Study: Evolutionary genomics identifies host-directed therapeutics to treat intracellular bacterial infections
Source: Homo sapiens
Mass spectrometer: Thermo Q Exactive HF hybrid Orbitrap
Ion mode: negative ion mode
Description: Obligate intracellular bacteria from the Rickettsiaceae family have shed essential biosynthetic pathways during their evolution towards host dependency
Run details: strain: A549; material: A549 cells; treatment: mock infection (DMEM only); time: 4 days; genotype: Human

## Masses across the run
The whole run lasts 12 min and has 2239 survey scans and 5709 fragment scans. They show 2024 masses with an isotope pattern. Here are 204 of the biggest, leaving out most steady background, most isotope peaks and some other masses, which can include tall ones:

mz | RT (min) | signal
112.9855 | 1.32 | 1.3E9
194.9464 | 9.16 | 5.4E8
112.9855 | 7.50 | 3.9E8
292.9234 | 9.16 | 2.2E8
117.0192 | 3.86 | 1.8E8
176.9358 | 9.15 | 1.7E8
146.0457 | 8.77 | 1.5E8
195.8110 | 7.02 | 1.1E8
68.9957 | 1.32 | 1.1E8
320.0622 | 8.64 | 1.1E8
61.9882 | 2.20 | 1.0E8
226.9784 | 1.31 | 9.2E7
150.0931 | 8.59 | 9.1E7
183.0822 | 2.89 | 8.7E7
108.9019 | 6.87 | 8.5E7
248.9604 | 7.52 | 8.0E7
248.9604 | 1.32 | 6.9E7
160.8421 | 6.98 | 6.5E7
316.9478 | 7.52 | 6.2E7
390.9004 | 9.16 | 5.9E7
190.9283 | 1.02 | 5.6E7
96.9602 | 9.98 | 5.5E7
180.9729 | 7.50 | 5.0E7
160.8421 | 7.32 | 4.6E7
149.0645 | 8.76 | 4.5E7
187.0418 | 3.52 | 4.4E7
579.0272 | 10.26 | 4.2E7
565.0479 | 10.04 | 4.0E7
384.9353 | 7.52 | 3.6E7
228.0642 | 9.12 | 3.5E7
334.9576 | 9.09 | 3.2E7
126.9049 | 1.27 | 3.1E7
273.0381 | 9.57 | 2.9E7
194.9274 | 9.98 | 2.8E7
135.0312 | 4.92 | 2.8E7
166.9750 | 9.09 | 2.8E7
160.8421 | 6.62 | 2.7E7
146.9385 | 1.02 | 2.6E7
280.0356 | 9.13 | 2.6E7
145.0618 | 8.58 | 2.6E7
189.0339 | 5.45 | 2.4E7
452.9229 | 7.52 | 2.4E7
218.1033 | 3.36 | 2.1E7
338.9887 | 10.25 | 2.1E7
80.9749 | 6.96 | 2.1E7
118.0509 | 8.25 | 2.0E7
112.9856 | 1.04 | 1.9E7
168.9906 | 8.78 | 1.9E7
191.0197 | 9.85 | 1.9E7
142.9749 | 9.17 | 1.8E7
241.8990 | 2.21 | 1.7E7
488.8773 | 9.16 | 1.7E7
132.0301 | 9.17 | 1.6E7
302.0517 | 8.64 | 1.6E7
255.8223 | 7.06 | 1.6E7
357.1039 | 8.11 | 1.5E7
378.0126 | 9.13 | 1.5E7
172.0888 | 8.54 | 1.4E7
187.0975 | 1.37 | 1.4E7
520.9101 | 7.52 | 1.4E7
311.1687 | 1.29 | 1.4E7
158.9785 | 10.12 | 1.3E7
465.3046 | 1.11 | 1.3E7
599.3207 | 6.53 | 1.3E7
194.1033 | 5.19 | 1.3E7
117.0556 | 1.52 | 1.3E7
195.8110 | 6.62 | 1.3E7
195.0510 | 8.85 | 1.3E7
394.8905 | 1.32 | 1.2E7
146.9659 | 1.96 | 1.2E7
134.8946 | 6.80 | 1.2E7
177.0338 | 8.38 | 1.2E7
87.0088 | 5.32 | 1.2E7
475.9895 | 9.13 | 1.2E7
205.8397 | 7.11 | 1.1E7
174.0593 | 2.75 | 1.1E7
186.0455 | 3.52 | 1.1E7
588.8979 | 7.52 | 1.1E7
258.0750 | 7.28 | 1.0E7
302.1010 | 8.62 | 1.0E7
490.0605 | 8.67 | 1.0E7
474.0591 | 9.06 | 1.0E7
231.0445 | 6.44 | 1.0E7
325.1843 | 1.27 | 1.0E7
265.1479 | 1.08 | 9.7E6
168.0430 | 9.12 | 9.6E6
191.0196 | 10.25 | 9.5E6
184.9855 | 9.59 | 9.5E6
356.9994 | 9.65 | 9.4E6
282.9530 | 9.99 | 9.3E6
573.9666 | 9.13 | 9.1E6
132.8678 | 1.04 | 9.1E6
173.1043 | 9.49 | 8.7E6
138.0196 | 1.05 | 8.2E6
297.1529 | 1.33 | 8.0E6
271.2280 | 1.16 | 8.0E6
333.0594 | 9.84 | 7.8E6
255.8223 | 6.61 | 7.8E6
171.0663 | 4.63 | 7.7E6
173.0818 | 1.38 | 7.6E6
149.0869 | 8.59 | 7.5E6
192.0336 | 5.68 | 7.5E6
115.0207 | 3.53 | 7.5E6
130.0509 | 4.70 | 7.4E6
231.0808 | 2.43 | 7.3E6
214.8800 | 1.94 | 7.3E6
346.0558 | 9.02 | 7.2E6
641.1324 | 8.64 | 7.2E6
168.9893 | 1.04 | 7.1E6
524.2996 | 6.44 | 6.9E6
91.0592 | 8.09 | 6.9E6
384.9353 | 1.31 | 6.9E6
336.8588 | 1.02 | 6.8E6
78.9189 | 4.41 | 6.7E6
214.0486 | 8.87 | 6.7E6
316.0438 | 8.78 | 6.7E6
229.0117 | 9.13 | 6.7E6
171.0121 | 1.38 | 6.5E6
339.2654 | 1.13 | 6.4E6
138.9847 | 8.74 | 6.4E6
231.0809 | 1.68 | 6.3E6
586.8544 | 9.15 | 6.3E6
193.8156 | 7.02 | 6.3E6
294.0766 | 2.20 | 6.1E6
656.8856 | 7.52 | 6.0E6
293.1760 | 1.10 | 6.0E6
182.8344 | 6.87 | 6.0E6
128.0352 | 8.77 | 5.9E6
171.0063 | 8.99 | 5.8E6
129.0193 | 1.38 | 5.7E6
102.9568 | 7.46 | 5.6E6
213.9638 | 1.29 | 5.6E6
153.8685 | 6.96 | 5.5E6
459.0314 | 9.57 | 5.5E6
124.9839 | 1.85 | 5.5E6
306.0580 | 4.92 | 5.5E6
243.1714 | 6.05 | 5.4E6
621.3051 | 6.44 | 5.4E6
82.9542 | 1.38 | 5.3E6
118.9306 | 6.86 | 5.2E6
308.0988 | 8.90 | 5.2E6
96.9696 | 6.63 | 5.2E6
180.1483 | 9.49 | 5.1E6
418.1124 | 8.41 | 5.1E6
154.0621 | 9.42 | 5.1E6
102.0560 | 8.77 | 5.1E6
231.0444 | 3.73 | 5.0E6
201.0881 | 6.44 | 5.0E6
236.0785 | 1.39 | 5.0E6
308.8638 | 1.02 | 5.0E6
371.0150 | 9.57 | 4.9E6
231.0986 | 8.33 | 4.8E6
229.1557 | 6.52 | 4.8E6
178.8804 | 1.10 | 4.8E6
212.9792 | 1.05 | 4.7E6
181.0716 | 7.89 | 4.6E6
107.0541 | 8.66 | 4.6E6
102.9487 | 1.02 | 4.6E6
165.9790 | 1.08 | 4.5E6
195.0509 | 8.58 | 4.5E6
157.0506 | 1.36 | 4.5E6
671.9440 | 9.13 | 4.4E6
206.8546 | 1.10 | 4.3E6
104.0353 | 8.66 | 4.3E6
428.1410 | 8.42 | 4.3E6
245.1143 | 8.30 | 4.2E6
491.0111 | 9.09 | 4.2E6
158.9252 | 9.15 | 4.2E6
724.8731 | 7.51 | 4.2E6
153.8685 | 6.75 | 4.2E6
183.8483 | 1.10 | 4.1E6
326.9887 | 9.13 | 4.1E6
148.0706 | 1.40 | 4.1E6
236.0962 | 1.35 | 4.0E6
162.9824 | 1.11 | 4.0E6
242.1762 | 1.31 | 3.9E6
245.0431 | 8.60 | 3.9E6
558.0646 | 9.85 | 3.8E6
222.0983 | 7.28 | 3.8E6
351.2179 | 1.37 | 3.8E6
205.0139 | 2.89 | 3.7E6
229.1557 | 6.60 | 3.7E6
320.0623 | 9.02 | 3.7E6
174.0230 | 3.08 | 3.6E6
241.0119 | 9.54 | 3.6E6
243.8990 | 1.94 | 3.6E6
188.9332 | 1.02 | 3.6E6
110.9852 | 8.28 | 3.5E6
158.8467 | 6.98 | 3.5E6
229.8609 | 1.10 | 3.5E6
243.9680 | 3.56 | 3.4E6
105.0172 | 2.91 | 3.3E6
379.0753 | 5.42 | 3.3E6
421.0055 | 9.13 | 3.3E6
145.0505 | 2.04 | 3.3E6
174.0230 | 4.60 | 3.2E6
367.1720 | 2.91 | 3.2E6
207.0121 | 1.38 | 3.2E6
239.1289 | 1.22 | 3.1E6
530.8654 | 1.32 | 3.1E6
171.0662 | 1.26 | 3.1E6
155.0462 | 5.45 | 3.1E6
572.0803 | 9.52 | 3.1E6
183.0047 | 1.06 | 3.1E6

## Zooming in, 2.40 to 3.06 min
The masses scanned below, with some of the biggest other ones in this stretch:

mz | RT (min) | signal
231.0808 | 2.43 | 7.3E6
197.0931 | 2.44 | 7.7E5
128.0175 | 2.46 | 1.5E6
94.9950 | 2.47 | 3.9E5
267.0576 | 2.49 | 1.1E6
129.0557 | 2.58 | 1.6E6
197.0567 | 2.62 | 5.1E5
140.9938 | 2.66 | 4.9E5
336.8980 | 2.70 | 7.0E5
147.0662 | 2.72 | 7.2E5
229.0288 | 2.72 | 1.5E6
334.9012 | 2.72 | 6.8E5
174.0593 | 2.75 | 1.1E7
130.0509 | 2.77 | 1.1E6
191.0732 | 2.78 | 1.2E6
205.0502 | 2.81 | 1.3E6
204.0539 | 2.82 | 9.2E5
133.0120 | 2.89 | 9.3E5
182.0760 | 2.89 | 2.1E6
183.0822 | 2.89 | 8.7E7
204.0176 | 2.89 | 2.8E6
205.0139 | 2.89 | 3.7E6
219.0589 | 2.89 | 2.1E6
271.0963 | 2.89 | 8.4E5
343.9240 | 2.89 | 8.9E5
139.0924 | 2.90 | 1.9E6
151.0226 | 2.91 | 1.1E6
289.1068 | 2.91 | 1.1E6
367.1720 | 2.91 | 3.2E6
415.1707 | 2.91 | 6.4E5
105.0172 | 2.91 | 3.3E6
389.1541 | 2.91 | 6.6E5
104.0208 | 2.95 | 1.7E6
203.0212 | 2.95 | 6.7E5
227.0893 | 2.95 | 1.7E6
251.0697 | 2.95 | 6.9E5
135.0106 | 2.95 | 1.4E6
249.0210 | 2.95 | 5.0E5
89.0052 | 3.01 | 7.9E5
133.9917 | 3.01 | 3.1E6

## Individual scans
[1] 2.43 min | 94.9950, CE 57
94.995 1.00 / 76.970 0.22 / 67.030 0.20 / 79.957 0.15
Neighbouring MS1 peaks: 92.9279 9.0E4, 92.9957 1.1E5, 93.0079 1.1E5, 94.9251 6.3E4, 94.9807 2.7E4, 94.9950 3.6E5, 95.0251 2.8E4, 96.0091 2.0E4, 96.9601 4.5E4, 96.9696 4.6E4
Likely inorganic or metal-containing ion.

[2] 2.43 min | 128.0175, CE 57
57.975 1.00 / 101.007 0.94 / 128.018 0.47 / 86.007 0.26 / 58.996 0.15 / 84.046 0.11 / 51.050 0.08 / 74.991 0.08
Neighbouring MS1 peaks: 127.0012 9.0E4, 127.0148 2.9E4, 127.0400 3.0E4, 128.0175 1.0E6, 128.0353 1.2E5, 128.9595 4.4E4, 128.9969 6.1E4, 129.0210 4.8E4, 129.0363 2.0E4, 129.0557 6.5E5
Ion formula C5H6NOS-; adduct and structure open.
Annotated peaks:
57.975 CNS- (C4H6O lost)
58.996 C2H3S- (C3H3NO lost)
74.991 C2H3OS- (C3H3N lost)
84.046 C4H6NO- (CS lost)
86.007 C3H4NS- (C2H2O lost)
101.007 C4H5OS- (HCN lost)
128.018 precursor

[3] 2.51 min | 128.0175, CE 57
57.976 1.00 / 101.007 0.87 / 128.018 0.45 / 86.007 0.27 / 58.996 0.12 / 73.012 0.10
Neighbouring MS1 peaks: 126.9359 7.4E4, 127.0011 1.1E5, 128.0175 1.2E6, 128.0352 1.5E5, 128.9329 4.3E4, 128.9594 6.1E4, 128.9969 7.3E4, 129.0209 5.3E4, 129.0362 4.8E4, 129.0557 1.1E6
Ion formula C5H6NOS-; adduct and structure open.
Annotated peaks:
57.976 CNS- (C4H6O lost)
58.996 C2H3S- (C3H3NO lost)
73.012 C3H5S- (C2HNO lost)
86.007 C3H4NS- (C2H2O lost)
101.007 C4H5OS- (HCN lost)
128.018 precursor

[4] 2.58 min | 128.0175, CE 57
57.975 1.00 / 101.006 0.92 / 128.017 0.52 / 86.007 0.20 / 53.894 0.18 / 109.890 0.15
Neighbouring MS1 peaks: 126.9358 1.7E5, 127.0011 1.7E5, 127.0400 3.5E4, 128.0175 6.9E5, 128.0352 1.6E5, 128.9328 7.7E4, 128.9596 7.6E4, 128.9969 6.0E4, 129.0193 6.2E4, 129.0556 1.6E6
Ion C5H6NOS-, likely [M-H]- of C5H7NOS; structure open.
Chance of each structure for C5H7NOS [M-H]-:
10% 3-oxobutan-2-yl thiocyanate, CC(=O)C(C)SC#N
90% something else
Annotated peaks:
57.975 CNS- (C4H6O lost)
86.007 C3H4NS- (C2H2O lost)
101.006 C4H5OS- (HCN lost)
128.017 precursor

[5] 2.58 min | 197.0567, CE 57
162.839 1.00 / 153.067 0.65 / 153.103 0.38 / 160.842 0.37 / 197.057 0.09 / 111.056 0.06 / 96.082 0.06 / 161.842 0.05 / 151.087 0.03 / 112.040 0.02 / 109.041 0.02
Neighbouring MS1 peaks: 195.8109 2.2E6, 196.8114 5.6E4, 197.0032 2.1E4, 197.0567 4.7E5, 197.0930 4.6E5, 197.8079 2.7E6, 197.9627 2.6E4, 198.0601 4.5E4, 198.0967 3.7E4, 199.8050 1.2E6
Tentative composition C8H9N2O4-. Some main peaks are unassigned, so the spectrum may be mixed. The spectrum may be mixed.

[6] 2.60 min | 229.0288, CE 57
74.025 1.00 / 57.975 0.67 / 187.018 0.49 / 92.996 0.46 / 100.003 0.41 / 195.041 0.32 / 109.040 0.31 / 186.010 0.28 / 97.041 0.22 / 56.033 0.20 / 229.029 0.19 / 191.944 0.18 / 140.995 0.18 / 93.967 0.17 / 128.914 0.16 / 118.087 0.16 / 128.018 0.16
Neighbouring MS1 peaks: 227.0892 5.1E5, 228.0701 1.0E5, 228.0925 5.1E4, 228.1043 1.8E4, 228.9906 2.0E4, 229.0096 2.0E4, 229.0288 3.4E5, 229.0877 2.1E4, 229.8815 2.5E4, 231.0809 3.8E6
Ion C8H9N2O4S-, likely [M-H]- of C8H10N2O4S; structure open.
Annotated peaks:
57.975 CNS- (C7H9NO4 lost)
74.025 C2H4NO2- (C6H5NO2S lost)
97.041 C4H5N2O- (C4H4O3S lost)
100.003 C3H2NO3- (C5H7NOS lost)
109.040 C5H5N2O- (C3H4O3S lost)
128.018 C5H6NOS- (C3H3NO3 lost)
140.995 C4HN2O4- (C4H8S lost)
186.010 C6H6N2O3S-•
187.018 C6H7N2O3S- (C2H2O lost)
195.041 C8H7N2O4- (H2S lost)
229.029 precursor

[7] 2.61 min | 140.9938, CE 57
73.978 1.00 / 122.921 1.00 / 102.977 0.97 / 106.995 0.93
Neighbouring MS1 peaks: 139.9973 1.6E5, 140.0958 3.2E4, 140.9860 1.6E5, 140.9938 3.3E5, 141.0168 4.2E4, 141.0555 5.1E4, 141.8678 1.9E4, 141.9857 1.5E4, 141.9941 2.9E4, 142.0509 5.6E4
Likely inorganic or metal-containing ion.

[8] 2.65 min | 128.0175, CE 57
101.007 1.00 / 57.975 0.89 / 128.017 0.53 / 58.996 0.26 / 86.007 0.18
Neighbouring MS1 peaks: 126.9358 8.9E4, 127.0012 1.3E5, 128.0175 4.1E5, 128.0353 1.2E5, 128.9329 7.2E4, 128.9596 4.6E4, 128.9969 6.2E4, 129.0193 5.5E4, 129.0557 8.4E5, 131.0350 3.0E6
Ion C5H6NOS-, likely [M-H]- of C5H7NOS; structure open.
Chance of each structure for C5H7NOS [M-H]-:
10% 3-oxobutan-2-yl thiocyanate, CC(=O)C(C)SC#N
90% something else
Annotated peaks:
57.975 CNS- (C4H6O lost)
58.996 C2H3S- (C3H3NO lost)
86.007 C3H4NS- (C2H2O lost)
101.007 C4H5OS- (HCN lost)
128.017 precursor

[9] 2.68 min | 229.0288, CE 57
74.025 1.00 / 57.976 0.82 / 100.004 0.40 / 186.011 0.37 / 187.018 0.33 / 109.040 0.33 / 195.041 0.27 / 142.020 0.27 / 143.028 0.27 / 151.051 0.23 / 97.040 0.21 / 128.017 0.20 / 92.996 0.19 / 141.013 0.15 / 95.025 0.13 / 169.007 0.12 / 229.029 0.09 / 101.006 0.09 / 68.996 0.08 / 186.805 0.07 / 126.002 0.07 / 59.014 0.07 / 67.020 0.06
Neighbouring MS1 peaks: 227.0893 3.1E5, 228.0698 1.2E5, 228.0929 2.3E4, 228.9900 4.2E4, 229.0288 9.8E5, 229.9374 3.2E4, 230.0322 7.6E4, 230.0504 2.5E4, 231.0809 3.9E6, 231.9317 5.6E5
Ion formula C8H9N2O4S-; adduct and structure open.
Annotated peaks:
57.976 CNS- (C7H9NO4 lost)
59.014 C2H3O2- (C6H6N2O2S lost)
67.020 C4H3O- (C4H6N2O3S lost)
74.025 C2H4NO2- (C6H5NO2S lost)
95.025 C4H3N2O- (C4H6O3S lost)
97.040 C4H5N2O- (C4H4O3S lost)
100.004 C3H2NO3- (C5H7NOS lost)
109.040 C5H5N2O- (C3H4O3S lost)
126.002 C5H4NOS- (C3H5NO3 lost)
128.017 C5H6NOS- (C3H3NO3 lost)
141.013 C5H5N2OS- (C3H4O3 lost)
142.020 C5H6N2OS-•
143.028 C5H7N2OS- (C3H2O3 lost)
151.051 C7H7N2O2- (CH2O2S lost)
169.007 C6H5N2O2S- (C2H4O2 lost)
186.011 C6H6N2O3S-•
187.018 C6H7N2O3S- (C2H2O lost)
195.041 C8H7N2O4- (H2S lost)
229.029 precursor

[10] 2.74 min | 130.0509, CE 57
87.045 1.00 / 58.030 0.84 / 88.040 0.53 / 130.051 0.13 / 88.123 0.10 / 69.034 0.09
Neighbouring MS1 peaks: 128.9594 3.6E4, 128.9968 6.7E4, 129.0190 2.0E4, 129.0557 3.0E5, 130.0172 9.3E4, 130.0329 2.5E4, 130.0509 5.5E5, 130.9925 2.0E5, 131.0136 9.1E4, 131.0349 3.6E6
Ion formula C5H8NO3-; adduct and structure open.
Annotated peaks:
58.030 C2H4NO- (C3H4O2 lost)
69.034 C4H5O- (CH3NO2 lost)
87.045 C4H7O2- (HNCO lost)
88.040 C3H6NO2- (C2H2O lost)
130.051 precursor

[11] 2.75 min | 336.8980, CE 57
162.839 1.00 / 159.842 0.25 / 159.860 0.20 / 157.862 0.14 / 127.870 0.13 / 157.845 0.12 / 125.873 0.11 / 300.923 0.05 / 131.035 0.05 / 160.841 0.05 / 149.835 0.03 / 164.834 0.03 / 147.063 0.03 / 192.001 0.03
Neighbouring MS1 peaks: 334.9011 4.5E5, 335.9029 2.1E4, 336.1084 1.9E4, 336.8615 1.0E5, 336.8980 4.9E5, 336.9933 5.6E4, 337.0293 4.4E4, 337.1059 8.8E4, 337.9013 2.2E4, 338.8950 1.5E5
Likely inorganic or metal-containing ion.

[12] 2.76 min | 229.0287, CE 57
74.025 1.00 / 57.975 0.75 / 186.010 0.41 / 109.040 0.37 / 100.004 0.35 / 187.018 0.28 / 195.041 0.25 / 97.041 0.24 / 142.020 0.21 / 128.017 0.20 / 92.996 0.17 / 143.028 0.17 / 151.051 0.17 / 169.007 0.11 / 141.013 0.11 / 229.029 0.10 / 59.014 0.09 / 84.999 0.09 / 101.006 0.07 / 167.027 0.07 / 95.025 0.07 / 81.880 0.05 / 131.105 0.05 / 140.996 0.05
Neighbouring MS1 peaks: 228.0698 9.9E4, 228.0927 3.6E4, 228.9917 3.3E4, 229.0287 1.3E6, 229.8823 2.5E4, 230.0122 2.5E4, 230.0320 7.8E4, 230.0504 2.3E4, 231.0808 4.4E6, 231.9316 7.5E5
Ion formula C8H9N2O4S-; adduct and structure open.
Annotated peaks:
57.975 CNS- (C7H9NO4 lost)
59.014 C2H3O2- (C6H6N2O2S lost)
74.025 C2H4NO2- (C6H5NO2S lost)
95.025 C4H3N2O- (C4H6O3S lost)
97.041 C4H5N2O- (C4H4O3S lost)
100.004 C3H2NO3- (C5H7NOS lost)
109.040 C5H5N2O- (C3H4O3S lost)
128.017 C5H6NOS- (C3H3NO3 lost)
141.013 C5H5N2OS- (C3H4O3 lost)
142.020 C5H6N2OS-•
143.028 C5H7N2OS- (C3H2O3 lost)
151.051 C7H7N2O2- (CH2O2S lost)
169.007 C6H5N2O2S- (C2H4O2 lost)
186.010 C6H6N2O3S-•
187.018 C6H7N2O3S- (C2H2O lost)
195.041 C8H7N2O4- (H2S lost)
229.029 precursor

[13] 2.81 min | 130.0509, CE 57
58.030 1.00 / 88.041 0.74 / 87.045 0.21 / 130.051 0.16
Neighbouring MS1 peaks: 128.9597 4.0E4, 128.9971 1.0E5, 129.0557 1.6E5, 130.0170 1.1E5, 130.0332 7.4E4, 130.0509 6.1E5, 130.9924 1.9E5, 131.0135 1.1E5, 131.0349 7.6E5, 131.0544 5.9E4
Ion formula C5H8NO3-; adduct and structure open.
Annotated peaks:
58.030 C2H4NO- (C3H4O2 lost)
87.045 C4H7O2- (HNCO lost)
88.041 C3H6NO2- (C2H2O lost)
130.051 precursor

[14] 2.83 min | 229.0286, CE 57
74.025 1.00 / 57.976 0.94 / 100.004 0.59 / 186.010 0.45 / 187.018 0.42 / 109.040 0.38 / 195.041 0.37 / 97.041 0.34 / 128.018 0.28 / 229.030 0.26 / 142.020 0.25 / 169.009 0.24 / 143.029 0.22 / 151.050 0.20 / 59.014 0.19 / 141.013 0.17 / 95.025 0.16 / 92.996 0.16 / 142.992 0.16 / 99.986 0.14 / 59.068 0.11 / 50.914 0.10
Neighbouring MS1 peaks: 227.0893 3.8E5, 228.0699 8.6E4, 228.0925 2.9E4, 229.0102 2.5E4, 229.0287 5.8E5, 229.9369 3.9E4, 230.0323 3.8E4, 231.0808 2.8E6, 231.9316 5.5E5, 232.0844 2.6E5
Ion formula C8H9N2O4S-; adduct and structure open.
Annotated peaks:
57.976 CNS- (C7H9NO4 lost)
59.014 C2H3O2- (C6H6N2O2S lost)
74.025 C2H4NO2- (C6H5NO2S lost)
95.025 C4H3N2O- (C4H6O3S lost)
97.041 C4H5N2O- (C4H4O3S lost)
99.986 C3H2NOS- (C5H7NO3 lost)
100.004 C3H2NO3- (C5H7NOS lost)
109.040 C5H5N2O- (C3H4O3S lost)
128.018 C5H6NOS- (C3H3NO3 lost)
141.013 C5H5N2OS- (C3H4O3 lost)
142.020 C5H6N2OS-•
142.992 C4H3N2O2S- (C4H6O2 lost)
143.029 C5H7N2OS- (C3H2O3 lost)
151.050 C7H7N2O2- (CH2O2S lost)
169.009 C6H5N2O2S- (C2H4O2 lost)
186.010 C6H6N2O3S-•
187.018 C6H7N2O3S- (C2H2O lost)
195.041 C8H7N2O4- (H2S lost)
229.030 precursor

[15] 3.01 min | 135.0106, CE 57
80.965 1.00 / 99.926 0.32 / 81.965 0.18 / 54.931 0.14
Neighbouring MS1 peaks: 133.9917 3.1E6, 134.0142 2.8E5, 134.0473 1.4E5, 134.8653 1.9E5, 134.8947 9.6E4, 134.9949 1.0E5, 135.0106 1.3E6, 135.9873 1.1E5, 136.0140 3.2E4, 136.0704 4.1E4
Likely inorganic or metal-containing ion.

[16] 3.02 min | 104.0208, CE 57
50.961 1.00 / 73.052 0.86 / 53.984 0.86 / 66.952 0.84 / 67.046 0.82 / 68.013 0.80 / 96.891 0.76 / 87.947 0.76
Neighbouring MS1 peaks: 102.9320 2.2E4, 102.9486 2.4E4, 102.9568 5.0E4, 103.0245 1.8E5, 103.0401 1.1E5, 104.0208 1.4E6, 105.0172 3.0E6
Likely inorganic or metal-containing ion.

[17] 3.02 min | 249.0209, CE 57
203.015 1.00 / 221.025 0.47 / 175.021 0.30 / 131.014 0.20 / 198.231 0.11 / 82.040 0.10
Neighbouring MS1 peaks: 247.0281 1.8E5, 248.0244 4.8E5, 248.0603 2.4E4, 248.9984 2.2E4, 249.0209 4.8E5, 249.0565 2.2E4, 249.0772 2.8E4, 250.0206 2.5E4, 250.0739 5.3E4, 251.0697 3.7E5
Likely calcium adduct ion: CaC8H14O4Cl-.

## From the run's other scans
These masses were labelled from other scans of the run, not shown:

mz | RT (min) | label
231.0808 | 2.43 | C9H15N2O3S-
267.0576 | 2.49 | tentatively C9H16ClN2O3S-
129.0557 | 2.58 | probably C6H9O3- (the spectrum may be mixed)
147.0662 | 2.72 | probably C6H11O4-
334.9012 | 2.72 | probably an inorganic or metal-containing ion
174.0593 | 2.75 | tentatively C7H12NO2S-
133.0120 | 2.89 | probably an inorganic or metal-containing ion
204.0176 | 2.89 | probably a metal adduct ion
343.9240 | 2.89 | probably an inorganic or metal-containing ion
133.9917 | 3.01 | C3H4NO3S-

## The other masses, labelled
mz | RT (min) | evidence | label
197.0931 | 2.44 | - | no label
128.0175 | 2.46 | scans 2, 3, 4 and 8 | probably C5H7NOS [M-H]-
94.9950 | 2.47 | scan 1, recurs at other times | probably an inorganic or metal-containing ion (perhaps background, or a peak's tail)
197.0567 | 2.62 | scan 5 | tentatively C8H9N2O4- (the spectrum may be mixed)
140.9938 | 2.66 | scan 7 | probably an inorganic or metal-containing ion
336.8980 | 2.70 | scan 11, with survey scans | probably an isotope peak of 334.9012
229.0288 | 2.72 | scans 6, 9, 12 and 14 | probably C8H10N2O4S [M-H]-
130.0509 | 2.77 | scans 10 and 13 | C5H8NO3-
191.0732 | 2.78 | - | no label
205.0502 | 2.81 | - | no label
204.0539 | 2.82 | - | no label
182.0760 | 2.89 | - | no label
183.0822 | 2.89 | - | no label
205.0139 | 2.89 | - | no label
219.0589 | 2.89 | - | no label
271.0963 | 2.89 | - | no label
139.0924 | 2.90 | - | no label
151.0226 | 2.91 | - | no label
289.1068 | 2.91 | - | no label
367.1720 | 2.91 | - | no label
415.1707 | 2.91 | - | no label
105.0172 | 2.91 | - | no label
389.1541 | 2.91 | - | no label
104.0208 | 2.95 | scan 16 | probably an inorganic or metal-containing ion
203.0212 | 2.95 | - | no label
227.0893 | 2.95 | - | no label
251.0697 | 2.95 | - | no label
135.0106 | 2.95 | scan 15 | probably an inorganic or metal-containing ion
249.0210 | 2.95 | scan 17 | probably a calcium adduct ion
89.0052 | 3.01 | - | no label